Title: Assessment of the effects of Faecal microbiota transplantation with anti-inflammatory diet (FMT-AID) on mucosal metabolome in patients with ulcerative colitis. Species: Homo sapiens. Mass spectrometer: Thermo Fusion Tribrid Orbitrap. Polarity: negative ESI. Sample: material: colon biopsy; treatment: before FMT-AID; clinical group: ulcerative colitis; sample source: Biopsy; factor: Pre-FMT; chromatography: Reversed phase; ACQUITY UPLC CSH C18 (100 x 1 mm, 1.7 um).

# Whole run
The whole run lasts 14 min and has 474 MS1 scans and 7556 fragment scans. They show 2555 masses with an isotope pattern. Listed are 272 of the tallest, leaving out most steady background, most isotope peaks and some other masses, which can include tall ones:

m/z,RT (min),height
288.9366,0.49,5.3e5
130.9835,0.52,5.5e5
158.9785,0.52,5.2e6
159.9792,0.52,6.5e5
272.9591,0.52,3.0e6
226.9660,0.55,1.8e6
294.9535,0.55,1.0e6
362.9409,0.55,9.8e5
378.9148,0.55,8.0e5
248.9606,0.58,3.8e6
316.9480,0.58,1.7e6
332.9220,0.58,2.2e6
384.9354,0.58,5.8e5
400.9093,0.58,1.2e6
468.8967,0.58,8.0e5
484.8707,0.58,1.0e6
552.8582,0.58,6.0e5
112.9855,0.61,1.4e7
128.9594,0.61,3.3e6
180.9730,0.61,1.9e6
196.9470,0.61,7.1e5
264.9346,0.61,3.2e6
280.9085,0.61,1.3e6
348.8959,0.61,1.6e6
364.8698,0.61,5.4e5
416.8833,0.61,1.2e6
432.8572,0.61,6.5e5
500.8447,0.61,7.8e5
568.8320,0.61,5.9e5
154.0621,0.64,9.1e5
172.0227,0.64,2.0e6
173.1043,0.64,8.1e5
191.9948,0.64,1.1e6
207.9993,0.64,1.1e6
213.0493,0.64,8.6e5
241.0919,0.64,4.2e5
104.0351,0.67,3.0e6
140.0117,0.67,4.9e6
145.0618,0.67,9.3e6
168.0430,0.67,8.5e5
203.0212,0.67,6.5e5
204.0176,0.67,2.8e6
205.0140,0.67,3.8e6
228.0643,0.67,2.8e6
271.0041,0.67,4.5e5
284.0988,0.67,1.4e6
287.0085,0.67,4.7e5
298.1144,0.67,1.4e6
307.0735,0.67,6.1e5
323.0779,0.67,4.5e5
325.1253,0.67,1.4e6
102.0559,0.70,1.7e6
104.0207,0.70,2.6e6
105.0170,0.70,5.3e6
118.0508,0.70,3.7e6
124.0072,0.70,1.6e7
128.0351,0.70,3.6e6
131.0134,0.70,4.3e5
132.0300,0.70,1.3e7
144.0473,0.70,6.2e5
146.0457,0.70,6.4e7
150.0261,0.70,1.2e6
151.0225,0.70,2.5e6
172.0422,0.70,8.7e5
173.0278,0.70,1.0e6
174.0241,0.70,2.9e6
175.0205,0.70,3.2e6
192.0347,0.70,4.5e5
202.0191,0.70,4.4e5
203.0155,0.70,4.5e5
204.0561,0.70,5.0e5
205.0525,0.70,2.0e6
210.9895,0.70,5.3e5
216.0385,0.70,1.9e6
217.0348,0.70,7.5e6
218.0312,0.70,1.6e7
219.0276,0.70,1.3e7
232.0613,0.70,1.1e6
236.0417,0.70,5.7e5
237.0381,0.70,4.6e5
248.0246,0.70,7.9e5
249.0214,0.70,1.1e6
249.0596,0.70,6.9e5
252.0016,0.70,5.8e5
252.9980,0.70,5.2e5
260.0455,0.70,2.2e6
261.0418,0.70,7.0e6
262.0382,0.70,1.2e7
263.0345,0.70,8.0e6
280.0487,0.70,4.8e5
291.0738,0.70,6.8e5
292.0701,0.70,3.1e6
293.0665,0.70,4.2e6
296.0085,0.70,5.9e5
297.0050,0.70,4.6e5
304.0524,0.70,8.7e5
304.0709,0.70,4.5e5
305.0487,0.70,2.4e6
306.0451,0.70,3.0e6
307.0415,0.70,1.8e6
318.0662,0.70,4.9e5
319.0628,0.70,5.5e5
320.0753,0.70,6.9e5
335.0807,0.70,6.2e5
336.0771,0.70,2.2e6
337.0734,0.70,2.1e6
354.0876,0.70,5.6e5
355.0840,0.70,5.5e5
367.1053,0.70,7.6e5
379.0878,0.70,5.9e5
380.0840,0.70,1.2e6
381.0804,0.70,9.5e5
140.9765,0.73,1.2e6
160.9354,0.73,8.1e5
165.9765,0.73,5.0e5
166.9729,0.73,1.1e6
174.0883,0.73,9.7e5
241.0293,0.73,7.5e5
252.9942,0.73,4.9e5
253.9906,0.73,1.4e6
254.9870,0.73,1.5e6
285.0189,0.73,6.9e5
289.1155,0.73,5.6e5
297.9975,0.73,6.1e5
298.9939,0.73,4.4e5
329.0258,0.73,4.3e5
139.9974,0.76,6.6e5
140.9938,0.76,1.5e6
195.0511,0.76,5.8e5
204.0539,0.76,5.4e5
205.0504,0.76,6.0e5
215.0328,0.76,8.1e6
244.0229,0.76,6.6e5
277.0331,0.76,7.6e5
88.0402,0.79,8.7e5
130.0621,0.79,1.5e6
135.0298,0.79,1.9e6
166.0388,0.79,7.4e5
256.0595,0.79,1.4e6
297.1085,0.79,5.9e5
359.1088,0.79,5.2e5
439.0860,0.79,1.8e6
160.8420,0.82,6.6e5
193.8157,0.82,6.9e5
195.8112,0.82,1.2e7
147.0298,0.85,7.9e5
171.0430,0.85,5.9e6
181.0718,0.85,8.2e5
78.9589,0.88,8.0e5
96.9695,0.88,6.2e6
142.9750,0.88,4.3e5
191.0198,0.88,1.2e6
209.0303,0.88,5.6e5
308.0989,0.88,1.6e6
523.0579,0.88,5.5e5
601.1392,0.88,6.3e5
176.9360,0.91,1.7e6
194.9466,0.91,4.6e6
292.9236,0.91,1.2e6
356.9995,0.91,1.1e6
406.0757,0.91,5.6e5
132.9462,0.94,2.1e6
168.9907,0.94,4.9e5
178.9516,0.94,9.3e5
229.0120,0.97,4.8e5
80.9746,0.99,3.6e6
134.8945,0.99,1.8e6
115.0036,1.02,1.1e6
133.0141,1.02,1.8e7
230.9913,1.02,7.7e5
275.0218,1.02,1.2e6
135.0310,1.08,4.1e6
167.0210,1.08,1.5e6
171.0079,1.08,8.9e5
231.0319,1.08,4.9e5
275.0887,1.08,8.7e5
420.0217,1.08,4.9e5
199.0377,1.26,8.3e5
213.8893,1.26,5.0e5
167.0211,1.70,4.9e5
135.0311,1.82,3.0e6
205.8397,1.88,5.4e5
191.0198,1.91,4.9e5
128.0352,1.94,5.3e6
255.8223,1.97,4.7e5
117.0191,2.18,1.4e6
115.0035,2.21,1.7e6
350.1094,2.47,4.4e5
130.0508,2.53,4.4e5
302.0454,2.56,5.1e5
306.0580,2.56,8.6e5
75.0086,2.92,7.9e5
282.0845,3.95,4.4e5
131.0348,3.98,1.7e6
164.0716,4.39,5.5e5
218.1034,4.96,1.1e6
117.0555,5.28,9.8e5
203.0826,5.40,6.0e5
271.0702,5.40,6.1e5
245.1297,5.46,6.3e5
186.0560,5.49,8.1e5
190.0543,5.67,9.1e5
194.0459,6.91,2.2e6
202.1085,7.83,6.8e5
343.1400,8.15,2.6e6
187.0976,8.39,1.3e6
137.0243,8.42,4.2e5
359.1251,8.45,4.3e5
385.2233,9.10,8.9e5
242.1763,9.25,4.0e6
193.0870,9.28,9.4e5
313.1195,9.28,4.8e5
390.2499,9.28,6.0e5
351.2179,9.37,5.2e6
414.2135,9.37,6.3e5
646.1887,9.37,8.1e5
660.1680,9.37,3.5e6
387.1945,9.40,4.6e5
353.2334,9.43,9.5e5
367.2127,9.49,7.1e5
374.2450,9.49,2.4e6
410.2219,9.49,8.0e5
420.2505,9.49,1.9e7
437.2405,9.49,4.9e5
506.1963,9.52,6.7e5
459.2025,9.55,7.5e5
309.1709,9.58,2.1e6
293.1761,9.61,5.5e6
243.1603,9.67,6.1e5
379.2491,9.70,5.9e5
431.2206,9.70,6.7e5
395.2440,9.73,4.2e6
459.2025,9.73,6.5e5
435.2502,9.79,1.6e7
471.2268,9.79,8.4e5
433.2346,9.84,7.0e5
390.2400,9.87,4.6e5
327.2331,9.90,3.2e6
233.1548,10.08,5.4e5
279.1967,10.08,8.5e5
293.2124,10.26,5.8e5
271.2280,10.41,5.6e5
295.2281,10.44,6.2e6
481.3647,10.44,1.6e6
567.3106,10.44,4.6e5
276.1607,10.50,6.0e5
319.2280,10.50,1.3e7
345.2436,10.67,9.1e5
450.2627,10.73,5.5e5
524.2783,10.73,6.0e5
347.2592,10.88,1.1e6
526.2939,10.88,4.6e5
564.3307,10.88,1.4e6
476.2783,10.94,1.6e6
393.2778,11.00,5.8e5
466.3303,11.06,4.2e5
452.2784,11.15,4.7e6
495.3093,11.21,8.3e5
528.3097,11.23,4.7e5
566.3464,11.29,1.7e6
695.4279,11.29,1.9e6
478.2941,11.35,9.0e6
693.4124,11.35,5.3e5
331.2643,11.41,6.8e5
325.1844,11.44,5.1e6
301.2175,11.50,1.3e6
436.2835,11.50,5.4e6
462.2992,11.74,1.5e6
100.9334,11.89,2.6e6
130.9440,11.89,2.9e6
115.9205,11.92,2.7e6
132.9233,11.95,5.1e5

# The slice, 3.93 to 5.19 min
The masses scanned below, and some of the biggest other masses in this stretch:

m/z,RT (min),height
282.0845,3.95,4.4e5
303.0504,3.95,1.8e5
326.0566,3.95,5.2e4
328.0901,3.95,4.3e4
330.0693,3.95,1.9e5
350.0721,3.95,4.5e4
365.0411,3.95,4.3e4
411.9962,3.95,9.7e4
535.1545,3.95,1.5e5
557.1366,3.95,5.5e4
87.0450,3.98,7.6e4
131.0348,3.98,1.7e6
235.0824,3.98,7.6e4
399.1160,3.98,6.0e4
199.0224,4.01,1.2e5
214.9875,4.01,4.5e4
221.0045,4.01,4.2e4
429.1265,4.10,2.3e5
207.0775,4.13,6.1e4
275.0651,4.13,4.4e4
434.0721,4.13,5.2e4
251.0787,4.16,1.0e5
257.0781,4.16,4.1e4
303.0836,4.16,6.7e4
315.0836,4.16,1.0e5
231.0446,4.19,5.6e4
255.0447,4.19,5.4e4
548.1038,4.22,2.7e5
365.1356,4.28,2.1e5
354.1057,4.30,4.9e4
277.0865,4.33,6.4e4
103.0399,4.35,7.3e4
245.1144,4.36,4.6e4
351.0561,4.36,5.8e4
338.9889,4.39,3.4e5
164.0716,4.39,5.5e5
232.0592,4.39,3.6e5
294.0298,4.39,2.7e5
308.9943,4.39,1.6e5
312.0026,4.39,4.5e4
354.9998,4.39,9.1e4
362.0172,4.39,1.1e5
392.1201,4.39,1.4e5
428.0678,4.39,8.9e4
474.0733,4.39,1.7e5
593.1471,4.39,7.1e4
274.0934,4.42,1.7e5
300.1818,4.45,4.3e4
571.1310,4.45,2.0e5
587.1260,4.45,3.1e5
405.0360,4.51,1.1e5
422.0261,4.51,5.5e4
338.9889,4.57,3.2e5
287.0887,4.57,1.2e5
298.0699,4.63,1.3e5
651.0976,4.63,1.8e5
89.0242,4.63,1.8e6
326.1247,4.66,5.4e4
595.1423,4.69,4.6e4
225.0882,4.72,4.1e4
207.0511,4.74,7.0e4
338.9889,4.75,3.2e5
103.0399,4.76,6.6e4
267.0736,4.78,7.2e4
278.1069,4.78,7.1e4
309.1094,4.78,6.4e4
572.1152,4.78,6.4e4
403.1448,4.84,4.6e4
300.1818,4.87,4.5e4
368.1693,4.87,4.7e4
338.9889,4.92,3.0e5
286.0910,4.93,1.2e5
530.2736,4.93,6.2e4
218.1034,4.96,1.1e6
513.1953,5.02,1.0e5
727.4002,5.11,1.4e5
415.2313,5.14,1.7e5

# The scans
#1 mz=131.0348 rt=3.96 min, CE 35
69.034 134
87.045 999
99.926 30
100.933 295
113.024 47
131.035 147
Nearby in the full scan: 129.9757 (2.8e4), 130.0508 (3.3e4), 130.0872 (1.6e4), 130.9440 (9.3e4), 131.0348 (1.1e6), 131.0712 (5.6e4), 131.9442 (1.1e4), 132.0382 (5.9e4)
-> Neutral formula C5H8O4 ([M-H]-); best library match Glutaric acid, SMILES O=C(O)CCCC(=O)O. Ambiguous: Methylsuccinic acid (CC(CC(=O)O)C(=O)O) fits too.
Peaks: m/z 131.035 precursor; m/z 113.024 C5H5O3- (H2O lost); m/z 87.045 C4H7O2- (CO2 lost); m/z 69.034 C4H5O- (CH2O3 lost)

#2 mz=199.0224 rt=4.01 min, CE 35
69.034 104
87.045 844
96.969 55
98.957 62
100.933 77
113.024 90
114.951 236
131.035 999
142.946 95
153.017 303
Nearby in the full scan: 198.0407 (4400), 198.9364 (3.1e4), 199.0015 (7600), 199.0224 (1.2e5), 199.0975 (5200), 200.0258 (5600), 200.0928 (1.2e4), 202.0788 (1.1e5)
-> Comes out with scan 1, and together they fit one molecule, C5H8O4, as [M-H]- there and [M-H+HCOONa]- here. That would make the ion C6H8NaO6-.
Peaks: m/z 153.017 C5H6NaO4- (CH2O2 lost); m/z 131.035 C5H7O4- (CHNaO2 lost); m/z 113.024 C5H5O3- (CH3NaO3 lost); m/z 87.045 C4H7O2-; m/z 69.034 C4H5O-

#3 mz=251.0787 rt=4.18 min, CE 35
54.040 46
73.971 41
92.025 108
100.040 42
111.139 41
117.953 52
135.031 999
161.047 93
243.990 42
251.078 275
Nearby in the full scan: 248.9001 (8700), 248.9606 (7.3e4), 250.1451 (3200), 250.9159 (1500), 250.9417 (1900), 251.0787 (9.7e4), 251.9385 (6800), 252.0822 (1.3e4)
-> Ion formula C10H11N4O4-; adduct and structure open. (p = 1.00). Likely class: Purine nucleosides.
Peaks: m/z 251.078 precursor; m/z 161.047 C7H5N4O- (C3H6O3 lost); m/z 135.031 C5H3N4O-; m/z 100.040 C4H6NO2-; m/z 92.025 C4H2N3-

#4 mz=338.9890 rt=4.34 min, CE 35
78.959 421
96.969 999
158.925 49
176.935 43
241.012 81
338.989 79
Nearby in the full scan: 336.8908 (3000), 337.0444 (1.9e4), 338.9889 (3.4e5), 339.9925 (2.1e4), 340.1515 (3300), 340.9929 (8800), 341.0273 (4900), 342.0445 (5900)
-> Likely formula C6H14O12P2 ([M-H]-, ion C6H13O12P2-). (p = 0.99).
Peaks: m/z 338.989 precursor; m/z 241.012 C6H10O8P- (H3PO4 lost); m/z 96.969 H2O4P-; m/z 78.959 O3P-

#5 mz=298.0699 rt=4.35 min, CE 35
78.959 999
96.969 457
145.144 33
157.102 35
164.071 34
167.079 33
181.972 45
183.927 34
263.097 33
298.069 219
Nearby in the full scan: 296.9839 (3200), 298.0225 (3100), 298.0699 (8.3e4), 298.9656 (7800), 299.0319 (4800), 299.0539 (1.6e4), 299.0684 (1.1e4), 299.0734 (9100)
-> Likely formula C9H18NO8P ([M-H]-, ion C9H17NO8P-). (p = 0.98).
Chance of each structure for C9H18NO8P [M-H]-: Phosphopantothenic acid, CC(C)(COP(=O)(O)O)C(O)C(=O)NCCC(=O)O, p=0.46; something else, p=0.54
Peaks: m/z 298.069 precursor; m/z 96.969 H2O4P-; m/z 78.959 O3P-

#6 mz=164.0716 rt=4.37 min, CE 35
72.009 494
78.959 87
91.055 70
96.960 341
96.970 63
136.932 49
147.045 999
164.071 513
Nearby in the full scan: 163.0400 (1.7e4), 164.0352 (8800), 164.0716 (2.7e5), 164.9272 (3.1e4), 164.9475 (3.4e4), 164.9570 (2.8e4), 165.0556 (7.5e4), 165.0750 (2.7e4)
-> Level 2: Phenylalanine | C9H11NO2 | [M-H]- | NC(Cc1ccccc1)C(=O)O A positional isomer or stereoisomer could give the same spectrum.
Peaks: m/z 164.071 precursor; m/z 147.045 C9H7O2- (NH3 lost); m/z 72.009 C2H2NO2- (C7H8 lost)

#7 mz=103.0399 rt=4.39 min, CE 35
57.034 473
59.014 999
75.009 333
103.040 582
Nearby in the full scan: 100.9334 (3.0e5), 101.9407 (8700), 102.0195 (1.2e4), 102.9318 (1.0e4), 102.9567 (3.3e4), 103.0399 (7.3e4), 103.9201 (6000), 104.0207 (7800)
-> Ion formula C4H7O3-; adduct and structure open. (p = 0.99).
Peaks: m/z 103.040 precursor; m/z 75.009 C2H3O3- (C2H4 lost); m/z 59.014 C2H3O2- (C2H4O lost); m/z 57.034 C3H5O- (CH2O2 lost)

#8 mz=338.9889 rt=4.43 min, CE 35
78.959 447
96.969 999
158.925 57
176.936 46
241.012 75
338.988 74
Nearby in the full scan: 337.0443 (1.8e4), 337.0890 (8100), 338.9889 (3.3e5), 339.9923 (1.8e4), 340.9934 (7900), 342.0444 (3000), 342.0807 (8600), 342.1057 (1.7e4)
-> Likely formula C6H14O12P2 ([M-H]-, ion C6H13O12P2-). (p = 0.99).
Peaks: m/z 338.988 precursor; m/z 241.012 C6H10O8P- (H3PO4 lost); m/z 96.969 H2O4P-; m/z 78.959 O3P-

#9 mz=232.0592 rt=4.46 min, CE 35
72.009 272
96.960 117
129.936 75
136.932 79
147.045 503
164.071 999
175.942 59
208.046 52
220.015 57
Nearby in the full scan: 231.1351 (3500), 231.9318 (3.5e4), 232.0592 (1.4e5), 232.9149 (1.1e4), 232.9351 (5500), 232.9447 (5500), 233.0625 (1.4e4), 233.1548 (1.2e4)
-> Appears at about the same time as scan 6, and together they fit one molecule, C9H11NO2, as [M-H]- there and [M-H+HCOONa]- here. C9H11NO2, seen as [M-H+HCOONa]-; assigned to Phenylalanine, NC(Cc1ccccc1)C(=O)O. (p = 0.92). Likely class: Carboxylic acids and derivatives. This ion alone may not settle the call.
Peaks: m/z 164.071 C9H10NO2- (CHNaO2 lost); m/z 147.045 C9H7O2- (CH4NNaO2 lost); m/z 72.009 C2H2NO2-

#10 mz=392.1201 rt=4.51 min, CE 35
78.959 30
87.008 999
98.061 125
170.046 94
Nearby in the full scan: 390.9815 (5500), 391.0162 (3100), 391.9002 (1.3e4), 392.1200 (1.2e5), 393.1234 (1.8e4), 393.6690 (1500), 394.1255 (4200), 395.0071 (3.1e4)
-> Likely formula C15H23NO11 ([M-H]-, ion C15H22NO11-). (p = 0.92).
Chance of each structure for C15H23NO11 [M-H]-: CC(=O)NC1C(O)CC(O)(C(=O)O)OC1C(O)C(COC(C)=O)OC(C)=O, p=0.18; CC(=O)NC1C(O)CC(O)(C(=O)O)OC1C(OC(C)=O)C(O)COC(C)=O, p=0.12; CC(=O)NC(C(O)CC(=O)C(=O)O)C(O)C(OC(C)=O)C(O)COC(C)=O, p=0.03; something else, p=0.67
Peaks: m/z 170.046 C7H8NO4-; m/z 98.061 C5H8NO-; m/z 87.008 C3H3O3-

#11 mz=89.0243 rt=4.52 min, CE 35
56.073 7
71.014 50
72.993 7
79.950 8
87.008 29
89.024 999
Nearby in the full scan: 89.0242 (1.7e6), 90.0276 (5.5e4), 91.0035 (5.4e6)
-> Ion formula C3H5O3-; adduct and structure open. (p = 0.92).
Peaks: m/z 89.024 precursor; m/z 72.993 C2HO3- (CH4 lost); m/z 71.014 C3H3O2- (H2O lost)

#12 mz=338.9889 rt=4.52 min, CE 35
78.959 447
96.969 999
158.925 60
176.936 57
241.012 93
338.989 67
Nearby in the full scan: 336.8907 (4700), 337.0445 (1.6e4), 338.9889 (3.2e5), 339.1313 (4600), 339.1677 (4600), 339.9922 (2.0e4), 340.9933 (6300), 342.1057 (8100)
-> Likely formula C6H14O12P2 ([M-H]-, ion C6H13O12P2-). (p = 0.99).
Peaks: m/z 338.989 precursor; m/z 241.012 C6H10O8P- (H3PO4 lost); m/z 96.969 H2O4P-; m/z 78.959 O3P-

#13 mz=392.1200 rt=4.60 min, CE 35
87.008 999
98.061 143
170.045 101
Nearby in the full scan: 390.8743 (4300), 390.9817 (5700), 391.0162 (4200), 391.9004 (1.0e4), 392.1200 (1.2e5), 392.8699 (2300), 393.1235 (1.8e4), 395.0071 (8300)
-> Likely formula C15H23NO11 ([M-H]-, ion C15H22NO11-). (p = 0.91). Likely class: Organooxygen compounds.
Chance of each structure for C15H23NO11 [M-H]-: CC(=O)NC1C(O)CC(O)(C(=O)O)OC1C(O)C(COC(C)=O)OC(C)=O, p=0.18; CC(=O)NC1C(O)CC(O)(C(=O)O)OC1C(OC(C)=O)C(O)COC(C)=O, p=0.12; CC(=O)NC(C(O)CC(=O)C(=O)O)C(O)C(OC(C)=O)C(O)COC(C)=O, p=0.03; something else, p=0.67
Peaks: m/z 170.045 C7H8NO4-; m/z 98.061 C5H8NO-; m/z 87.008 C3H3O3-

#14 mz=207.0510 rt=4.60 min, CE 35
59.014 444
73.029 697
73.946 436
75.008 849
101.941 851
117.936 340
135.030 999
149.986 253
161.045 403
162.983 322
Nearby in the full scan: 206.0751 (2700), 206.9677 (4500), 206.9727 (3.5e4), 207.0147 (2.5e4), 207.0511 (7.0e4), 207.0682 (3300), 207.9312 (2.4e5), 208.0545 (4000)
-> Ion formula C7H11O7-; adduct and structure open. (p = 0.99).
Peaks: m/z 161.045 C6H9O5- (CH2O2 lost); m/z 135.030 C4H7O5- (C3H4O2 lost); m/z 75.008 C2H3O3-; m/z 73.029 C3H5O2-; m/z 59.014 C2H3O2-

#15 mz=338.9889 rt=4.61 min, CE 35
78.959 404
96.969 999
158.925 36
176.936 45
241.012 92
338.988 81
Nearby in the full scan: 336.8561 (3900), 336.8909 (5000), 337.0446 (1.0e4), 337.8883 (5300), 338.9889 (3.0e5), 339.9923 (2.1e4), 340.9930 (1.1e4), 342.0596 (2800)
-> Likely formula C6H14O12P2 ([M-H]-, ion C6H13O12P2-). (p = 0.99).
Peaks: m/z 338.988 precursor; m/z 241.012 C6H10O8P- (H3PO4 lost); m/z 96.969 H2O4P-; m/z 78.959 O3P-

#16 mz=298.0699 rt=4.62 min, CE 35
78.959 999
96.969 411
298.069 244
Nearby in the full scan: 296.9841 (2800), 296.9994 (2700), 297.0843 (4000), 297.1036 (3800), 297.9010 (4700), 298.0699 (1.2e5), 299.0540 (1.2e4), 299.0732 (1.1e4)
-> Likely formula C9H18NO8P ([M-H]-, ion C9H17NO8P-). (p = 0.94).
Chance of each structure for C9H18NO8P [M-H]-: Phosphopantothenic acid, CC(C)(COP(=O)(O)O)C(O)C(=O)NCCC(=O)O, p=0.37; CC(NC(=O)C(O)C(C)(C)COP(=O)(O)O)C(=O)O, p=0.04; something else, p=0.59
Peaks: m/z 298.069 precursor; m/z 96.969 H2O4P-; m/z 78.959 O3P-

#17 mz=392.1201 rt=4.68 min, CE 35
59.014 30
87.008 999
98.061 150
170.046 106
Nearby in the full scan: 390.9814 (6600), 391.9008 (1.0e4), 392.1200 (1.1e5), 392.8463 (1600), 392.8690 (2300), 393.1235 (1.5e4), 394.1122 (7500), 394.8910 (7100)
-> Likely formula C15H23NO11 ([M-H]-, ion C15H22NO11-). (p = 0.91).
Chance of each structure for C15H23NO11 [M-H]-: CC(=O)NC1C(O)CC(O)(C(=O)O)OC1C(O)C(COC(C)=O)OC(C)=O, p=0.18; CC(=O)NC1C(O)CC(O)(C(=O)O)OC1C(OC(C)=O)C(O)COC(C)=O, p=0.12; CC(=O)NC(C(O)CC(=O)C(=O)O)C(O)C(OC(C)=O)C(O)COC(C)=O, p=0.03; something else, p=0.67
Peaks: m/z 170.046 C7H8NO4-; m/z 98.061 C5H8NO-; m/z 87.008 C3H3O3-

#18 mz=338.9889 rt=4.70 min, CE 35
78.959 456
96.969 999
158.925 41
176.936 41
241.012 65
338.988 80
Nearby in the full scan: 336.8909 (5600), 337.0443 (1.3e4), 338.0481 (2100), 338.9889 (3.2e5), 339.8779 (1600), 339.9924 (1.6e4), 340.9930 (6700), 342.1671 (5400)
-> Likely formula C6H14O12P2 ([M-H]-, ion C6H13O12P2-). (p = 0.99).
Peaks: m/z 338.988 precursor; m/z 241.012 C6H10O8P- (H3PO4 lost); m/z 96.969 H2O4P-; m/z 78.959 O3P-

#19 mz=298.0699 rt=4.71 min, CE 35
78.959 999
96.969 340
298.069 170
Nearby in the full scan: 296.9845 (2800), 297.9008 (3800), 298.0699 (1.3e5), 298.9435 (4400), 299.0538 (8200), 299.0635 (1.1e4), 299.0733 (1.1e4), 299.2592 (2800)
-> Likely formula C9H18NO8P ([M-H]-, ion C9H17NO8P-). (p = 0.96).
Chance of each structure for C9H18NO8P [M-H]-: Phosphopantothenic acid, CC(C)(COP(=O)(O)O)C(O)C(=O)NCCC(=O)O, p=0.11; something else, p=0.89
Peaks: m/z 298.069 precursor; m/z 96.969 H2O4P-; m/z 78.959 O3P-

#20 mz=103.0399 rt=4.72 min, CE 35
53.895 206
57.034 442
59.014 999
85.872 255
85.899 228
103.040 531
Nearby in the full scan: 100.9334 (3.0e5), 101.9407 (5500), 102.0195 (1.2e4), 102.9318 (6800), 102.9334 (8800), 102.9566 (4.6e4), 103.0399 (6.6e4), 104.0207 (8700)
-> Ion formula C4H7O3-; adduct and structure open. (p = 0.96).
Peaks: m/z 103.040 precursor; m/z 59.014 C2H3O2- (C2H4O lost); m/z 57.034 C3H5O- (CH2O2 lost)

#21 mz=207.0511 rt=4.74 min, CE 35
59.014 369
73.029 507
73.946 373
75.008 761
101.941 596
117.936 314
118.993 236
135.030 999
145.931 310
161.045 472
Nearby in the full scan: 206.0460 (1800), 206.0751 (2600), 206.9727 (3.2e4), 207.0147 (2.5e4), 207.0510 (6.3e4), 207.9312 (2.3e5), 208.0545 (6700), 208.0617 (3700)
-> Ion formula C7H11O7-; adduct and structure open. (p = 0.99).
Peaks: m/z 161.045 C6H9O5- (CH2O2 lost); m/z 135.030 C4H7O5- (C3H4O2 lost); m/z 75.008 C2H3O3-; m/z 73.029 C3H5O2-; m/z 59.014 C2H3O2-

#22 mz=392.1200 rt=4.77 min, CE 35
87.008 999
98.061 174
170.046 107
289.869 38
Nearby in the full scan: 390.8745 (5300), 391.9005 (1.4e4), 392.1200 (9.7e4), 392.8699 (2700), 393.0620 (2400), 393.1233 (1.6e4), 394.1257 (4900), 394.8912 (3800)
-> Likely formula C15H23NO11 ([M-H]-, ion C15H22NO11-). (p = 0.92).
Chance of each structure for C15H23NO11 [M-H]-: CC(=O)NC1C(O)CC(O)(C(=O)O)OC1C(O)C(COC(C)=O)OC(C)=O, p=0.18; CC(=O)NC1C(O)CC(O)(C(=O)O)OC1C(OC(C)=O)C(O)COC(C)=O, p=0.12; CC(=O)NC(C(O)CC(=O)C(=O)O)C(O)C(OC(C)=O)C(O)COC(C)=O, p=0.03; something else, p=0.67
Peaks: m/z 170.046 C7H8NO4-; m/z 98.061 C5H8NO-; m/z 87.008 C3H3O3-

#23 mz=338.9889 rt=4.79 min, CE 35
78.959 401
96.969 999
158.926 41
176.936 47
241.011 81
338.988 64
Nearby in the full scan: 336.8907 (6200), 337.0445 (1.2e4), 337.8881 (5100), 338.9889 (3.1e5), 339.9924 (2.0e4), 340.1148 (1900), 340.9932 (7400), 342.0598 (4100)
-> Likely formula C6H14O12P2 ([M-H]-, ion C6H13O12P2-). (p = 0.99). Likely class: Organooxygen compounds.
Peaks: m/z 338.988 precursor; m/z 241.011 C6H10O8P- (H3PO4 lost); m/z 96.969 H2O4P-; m/z 78.959 O3P-

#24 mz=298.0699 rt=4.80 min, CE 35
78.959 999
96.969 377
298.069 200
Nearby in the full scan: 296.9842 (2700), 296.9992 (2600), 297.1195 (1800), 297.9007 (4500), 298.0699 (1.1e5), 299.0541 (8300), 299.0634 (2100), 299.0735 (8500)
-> Likely formula C9H18NO8P ([M-H]-, ion C9H17NO8P-). (p = 0.94).
Chance of each structure for C9H18NO8P [M-H]-: Phosphopantothenic acid, CC(C)(COP(=O)(O)O)C(O)C(=O)NCCC(=O)O, p=0.37; CC(NC(=O)C(O)C(C)(C)COP(=O)(O)O)C(=O)O, p=0.06; something else, p=0.57
Peaks: m/z 298.069 precursor; m/z 96.969 H2O4P-; m/z 78.959 O3P-

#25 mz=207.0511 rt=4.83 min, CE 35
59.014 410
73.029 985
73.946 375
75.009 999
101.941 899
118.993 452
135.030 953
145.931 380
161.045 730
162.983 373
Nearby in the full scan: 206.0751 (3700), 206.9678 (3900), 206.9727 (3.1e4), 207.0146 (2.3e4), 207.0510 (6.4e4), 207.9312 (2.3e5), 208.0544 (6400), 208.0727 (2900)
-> Ion formula C7H11O7-; adduct and structure open. (p = 0.99).
Peaks: m/z 161.045 C6H9O5- (CH2O2 lost); m/z 135.030 C4H7O5- (C3H4O2 lost); m/z 75.009 C2H3O3-; m/z 73.029 C3H5O2-; m/z 59.014 C2H3O2-

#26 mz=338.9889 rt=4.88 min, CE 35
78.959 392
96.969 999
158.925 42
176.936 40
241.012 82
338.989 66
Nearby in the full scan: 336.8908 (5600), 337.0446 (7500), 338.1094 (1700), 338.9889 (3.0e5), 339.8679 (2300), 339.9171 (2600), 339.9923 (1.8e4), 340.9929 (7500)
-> Likely formula C6H14O12P2 ([M-H]-, ion C6H13O12P2-). (p = 0.99).
Peaks: m/z 338.989 precursor; m/z 241.012 C6H10O8P- (H3PO4 lost); m/z 96.969 H2O4P-; m/z 78.959 O3P-

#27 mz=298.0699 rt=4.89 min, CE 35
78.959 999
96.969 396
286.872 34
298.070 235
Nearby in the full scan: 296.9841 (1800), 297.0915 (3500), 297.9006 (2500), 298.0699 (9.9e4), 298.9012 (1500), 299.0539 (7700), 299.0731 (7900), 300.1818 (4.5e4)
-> Ion formula C9H17NO8P-; adduct and structure open. (p = 0.99).
Peaks: m/z 298.070 precursor; m/z 96.969 H2O4P-; m/z 78.959 O3P-

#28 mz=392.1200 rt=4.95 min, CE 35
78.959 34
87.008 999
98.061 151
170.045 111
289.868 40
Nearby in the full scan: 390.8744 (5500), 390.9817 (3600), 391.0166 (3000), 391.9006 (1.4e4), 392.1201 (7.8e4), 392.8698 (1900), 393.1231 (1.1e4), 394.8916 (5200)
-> Likely formula C15H23NO11 ([M-H]-, ion C15H22NO11-). (p = 0.91).
Chance of each structure for C15H23NO11 [M-H]-: CC(=O)NC1C(O)CC(O)(C(=O)O)OC1C(O)C(COC(C)=O)OC(C)=O, p=0.18; CC(=O)NC1C(O)CC(O)(C(=O)O)OC1C(OC(C)=O)C(O)COC(C)=O, p=0.12; CC(=O)NC(C(O)CC(=O)C(=O)O)C(O)C(OC(C)=O)C(O)COC(C)=O, p=0.03; something else, p=0.67
Peaks: m/z 170.045 C7H8NO4-; m/z 98.061 C5H8NO-; m/z 87.008 C3H3O3-

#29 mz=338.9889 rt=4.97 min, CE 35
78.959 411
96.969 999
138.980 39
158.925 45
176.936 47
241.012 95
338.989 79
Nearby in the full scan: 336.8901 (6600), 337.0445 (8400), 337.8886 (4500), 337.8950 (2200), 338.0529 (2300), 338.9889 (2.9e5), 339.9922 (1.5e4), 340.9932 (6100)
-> Likely formula C6H14O12P2 ([M-H]-, ion C6H13O12P2-). (p = 0.99). Likely class: Organooxygen compounds.
Peaks: m/z 338.989 precursor; m/z 241.012 C6H10O8P- (H3PO4 lost); m/z 96.969 H2O4P-; m/z 78.959 O3P-

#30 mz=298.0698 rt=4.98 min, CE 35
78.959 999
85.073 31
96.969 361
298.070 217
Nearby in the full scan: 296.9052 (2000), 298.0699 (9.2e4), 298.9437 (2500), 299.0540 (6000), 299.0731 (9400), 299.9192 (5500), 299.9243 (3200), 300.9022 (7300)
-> Likely formula C9H18NO8P ([M-H]-, ion C9H17NO8P-). (p = 0.98).
Chance of each structure for C9H18NO8P [M-H]-: Phosphopantothenic acid, CC(C)(COP(=O)(O)O)C(O)C(=O)NCCC(=O)O, p=0.42; CC(NC(=O)C(O)C(C)(C)COP(=O)(O)O)C(=O)O, p=0.04; something else, p=0.54
Peaks: m/z 298.070 precursor; m/z 96.969 H2O4P-; m/z 78.959 O3P-

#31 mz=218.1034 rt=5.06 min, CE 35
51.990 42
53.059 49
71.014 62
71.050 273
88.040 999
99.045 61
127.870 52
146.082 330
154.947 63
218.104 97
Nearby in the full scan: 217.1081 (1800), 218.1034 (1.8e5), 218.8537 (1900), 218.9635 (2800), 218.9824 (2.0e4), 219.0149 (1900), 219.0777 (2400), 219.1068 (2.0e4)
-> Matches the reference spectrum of pantothenic acid. Formula C9H17NO5, ion [M-H]-, structure C(=O)(NCCC(=O)O)C(O)C(C)(C)CO.
Peaks: m/z 218.104 precursor; m/z 146.082 C6H12NO3- (C3H4O2 lost); m/z 99.045 C5H7O2-; m/z 88.040 C3H6NO2-; m/z 71.050 C4H7O-; m/z 71.014 C3H3O2-

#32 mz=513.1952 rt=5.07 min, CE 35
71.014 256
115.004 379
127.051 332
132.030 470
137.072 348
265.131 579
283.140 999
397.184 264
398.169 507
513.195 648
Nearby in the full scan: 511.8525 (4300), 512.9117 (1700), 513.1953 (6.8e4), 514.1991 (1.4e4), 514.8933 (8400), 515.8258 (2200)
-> No confident formula. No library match.

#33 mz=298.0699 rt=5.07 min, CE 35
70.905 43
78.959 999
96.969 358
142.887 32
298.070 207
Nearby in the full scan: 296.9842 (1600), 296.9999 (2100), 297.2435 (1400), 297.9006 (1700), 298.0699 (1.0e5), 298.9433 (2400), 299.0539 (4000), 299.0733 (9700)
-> Likely formula C9H18NO8P ([M-H]-, ion C9H17NO8P-). (p = 0.94).
Chance of each structure for C9H18NO8P [M-H]-: Phosphopantothenic acid, CC(C)(COP(=O)(O)O)C(O)C(=O)NCCC(=O)O, p=0.41; CC(NC(=O)C(O)C(C)(C)COP(=O)(O)O)C(=O)O, p=0.07; something else, p=0.52
Peaks: m/z 298.070 precursor; m/z 96.969 H2O4P-; m/z 78.959 O3P-

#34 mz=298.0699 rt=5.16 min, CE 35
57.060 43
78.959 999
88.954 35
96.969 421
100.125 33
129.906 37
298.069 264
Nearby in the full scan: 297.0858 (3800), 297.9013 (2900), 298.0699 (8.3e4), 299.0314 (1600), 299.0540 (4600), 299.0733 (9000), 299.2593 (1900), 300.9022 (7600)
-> Likely formula C9H18NO8P ([M-H]-, ion C9H17NO8P-). (p = 0.98).
Chance of each structure for C9H18NO8P [M-H]-: Phosphopantothenic acid, CC(C)(COP(=O)(O)O)C(O)C(=O)NCCC(=O)O, p=0.46; CC(NC(=O)C(O)C(C)(C)COP(=O)(O)O)C(=O)O, p=0.05; something else, p=0.49
Peaks: m/z 298.069 precursor; m/z 96.969 H2O4P-; m/z 78.959 O3P-

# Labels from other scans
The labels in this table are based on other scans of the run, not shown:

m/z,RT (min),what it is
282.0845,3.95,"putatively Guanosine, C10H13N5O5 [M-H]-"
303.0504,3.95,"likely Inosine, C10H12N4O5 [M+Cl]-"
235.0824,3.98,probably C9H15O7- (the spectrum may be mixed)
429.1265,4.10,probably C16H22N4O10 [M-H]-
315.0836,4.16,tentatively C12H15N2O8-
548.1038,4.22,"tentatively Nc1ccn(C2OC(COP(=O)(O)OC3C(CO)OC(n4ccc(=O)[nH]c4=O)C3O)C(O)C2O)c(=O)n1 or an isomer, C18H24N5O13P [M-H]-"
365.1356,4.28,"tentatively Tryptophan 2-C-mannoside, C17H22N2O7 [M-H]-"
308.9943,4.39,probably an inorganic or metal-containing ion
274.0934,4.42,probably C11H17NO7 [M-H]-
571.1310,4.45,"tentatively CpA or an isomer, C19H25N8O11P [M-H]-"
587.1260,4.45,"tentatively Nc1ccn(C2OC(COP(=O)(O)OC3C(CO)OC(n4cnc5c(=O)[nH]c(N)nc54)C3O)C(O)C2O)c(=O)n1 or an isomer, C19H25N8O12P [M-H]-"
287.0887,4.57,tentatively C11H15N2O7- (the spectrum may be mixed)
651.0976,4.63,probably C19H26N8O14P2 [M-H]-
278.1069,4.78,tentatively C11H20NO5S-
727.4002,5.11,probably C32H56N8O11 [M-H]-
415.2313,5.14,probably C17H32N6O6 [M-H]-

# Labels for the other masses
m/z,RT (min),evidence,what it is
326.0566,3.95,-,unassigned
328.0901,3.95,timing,probably [M+HCOO]- of the molecule that gives 282.0845 (putatively Guanosine)
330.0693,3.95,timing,probably [M+NO3]- of the molecule that gives 303.0504 (likely Inosine)
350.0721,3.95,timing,probably [M-H+HCOONa]- of the molecule that gives 282.0845 (putatively Guanosine)
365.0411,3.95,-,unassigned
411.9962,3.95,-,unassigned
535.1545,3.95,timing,probably [2M-H]- of the molecule that gives 303.0504 (likely Inosine)
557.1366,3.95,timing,probably [2M+Na-2H]- of the molecule that gives 303.0504 (likely Inosine)
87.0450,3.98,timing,probably an in-source fragment of the molecule that gives 131.0348 (putatively Glutaric acid or an isomer)
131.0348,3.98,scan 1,"putatively Glutaric acid or an isomer, C5H8O4 [M-H]-"
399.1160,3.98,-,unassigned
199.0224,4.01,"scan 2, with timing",probably [M-H+HCOONa]- of the molecule that gives 131.0348 (putatively Glutaric acid or an isomer)
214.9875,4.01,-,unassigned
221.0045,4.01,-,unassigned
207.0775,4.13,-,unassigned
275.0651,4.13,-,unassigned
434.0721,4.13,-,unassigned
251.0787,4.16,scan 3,C10H11N4O4-
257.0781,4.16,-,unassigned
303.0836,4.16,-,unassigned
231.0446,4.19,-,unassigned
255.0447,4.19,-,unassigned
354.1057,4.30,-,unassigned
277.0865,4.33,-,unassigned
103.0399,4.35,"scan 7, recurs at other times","C4H7O3- (perhaps background, or a peak's tail)"
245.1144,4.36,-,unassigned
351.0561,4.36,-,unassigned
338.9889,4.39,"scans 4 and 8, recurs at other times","probably C6H14O12P2 [M-H]- (perhaps background, or a peak's tail)"
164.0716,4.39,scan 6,"putatively Phenylalanine, C9H11NO2 [M-H]-"
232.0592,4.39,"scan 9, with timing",probably [M-H+HCOONa]- of the molecule that gives 164.0716 (putatively Phenylalanine)
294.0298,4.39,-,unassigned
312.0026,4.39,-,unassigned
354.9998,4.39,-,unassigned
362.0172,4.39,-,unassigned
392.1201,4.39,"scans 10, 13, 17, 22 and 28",probably C15H23NO11 [M-H]-
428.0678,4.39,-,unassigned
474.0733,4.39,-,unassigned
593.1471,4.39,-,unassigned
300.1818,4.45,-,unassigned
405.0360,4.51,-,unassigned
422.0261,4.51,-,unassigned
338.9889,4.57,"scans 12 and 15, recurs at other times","probably C6H14O12P2 [M-H]- (perhaps background, or a peak's tail)"
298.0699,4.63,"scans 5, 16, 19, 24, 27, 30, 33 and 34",probably C9H18NO8P [M-H]-
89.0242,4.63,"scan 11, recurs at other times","C3H5O3- (perhaps background, or a peak's tail)"
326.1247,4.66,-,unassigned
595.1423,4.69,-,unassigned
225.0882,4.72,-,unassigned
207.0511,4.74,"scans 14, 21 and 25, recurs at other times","C7H11O7- (perhaps background, or a peak's tail)"
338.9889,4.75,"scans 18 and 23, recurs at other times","probably C6H14O12P2 [M-H]- (perhaps background, or a peak's tail)"
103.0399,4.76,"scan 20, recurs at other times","C4H7O3- (perhaps background, or a peak's tail)"
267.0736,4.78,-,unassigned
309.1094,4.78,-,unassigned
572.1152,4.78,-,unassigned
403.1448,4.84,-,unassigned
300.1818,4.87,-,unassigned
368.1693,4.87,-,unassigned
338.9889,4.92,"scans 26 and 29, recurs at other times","probably C6H14O12P2 [M-H]- (perhaps background, or a peak's tail)"
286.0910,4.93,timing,probably [M-H+HCOONa]- of the molecule that gives 218.1034 (putatively pantothenic acid)
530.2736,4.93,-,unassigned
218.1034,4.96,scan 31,"putatively pantothenic acid, C9H17NO5 [M-H]-"
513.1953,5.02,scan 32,unassigned

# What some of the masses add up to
- At 3.95 min, 3 masses probably come from one molecule, putatively Guanosine (C10H13N5O5): 282.0845 [M-H]-, 328.0901 [M+HCOO]- and 350.0721 [M-H+HCOONa]-.
- At 3.95 min, 4 masses probably come from one molecule, likely Inosine (C10H12N4O5): 303.0504 [M+Cl]-, 330.0693 [M+NO3]-, 535.1545 [2M-H]- and 557.1366 [2M+Na-2H]-.
- At 3.98 min, 3 masses probably come from one molecule, putatively Glutaric acid or an isomer (C5H8O4): 131.0348 [M-H]-, 199.0224 [M-H+HCOONa]- and 87.0450 fragment.
- At 4.39 min, 2 masses probably come from one molecule, putatively Phenylalanine (C9H11NO2): 164.0716 [M-H]- and 232.0592 [M-H+HCOONa]-.
- At 4.96 min, 2 masses probably come from one molecule, putatively pantothenic acid (C9H17NO5): 218.1034 [M-H]- and 286.0910 [M-H+HCOONa]-.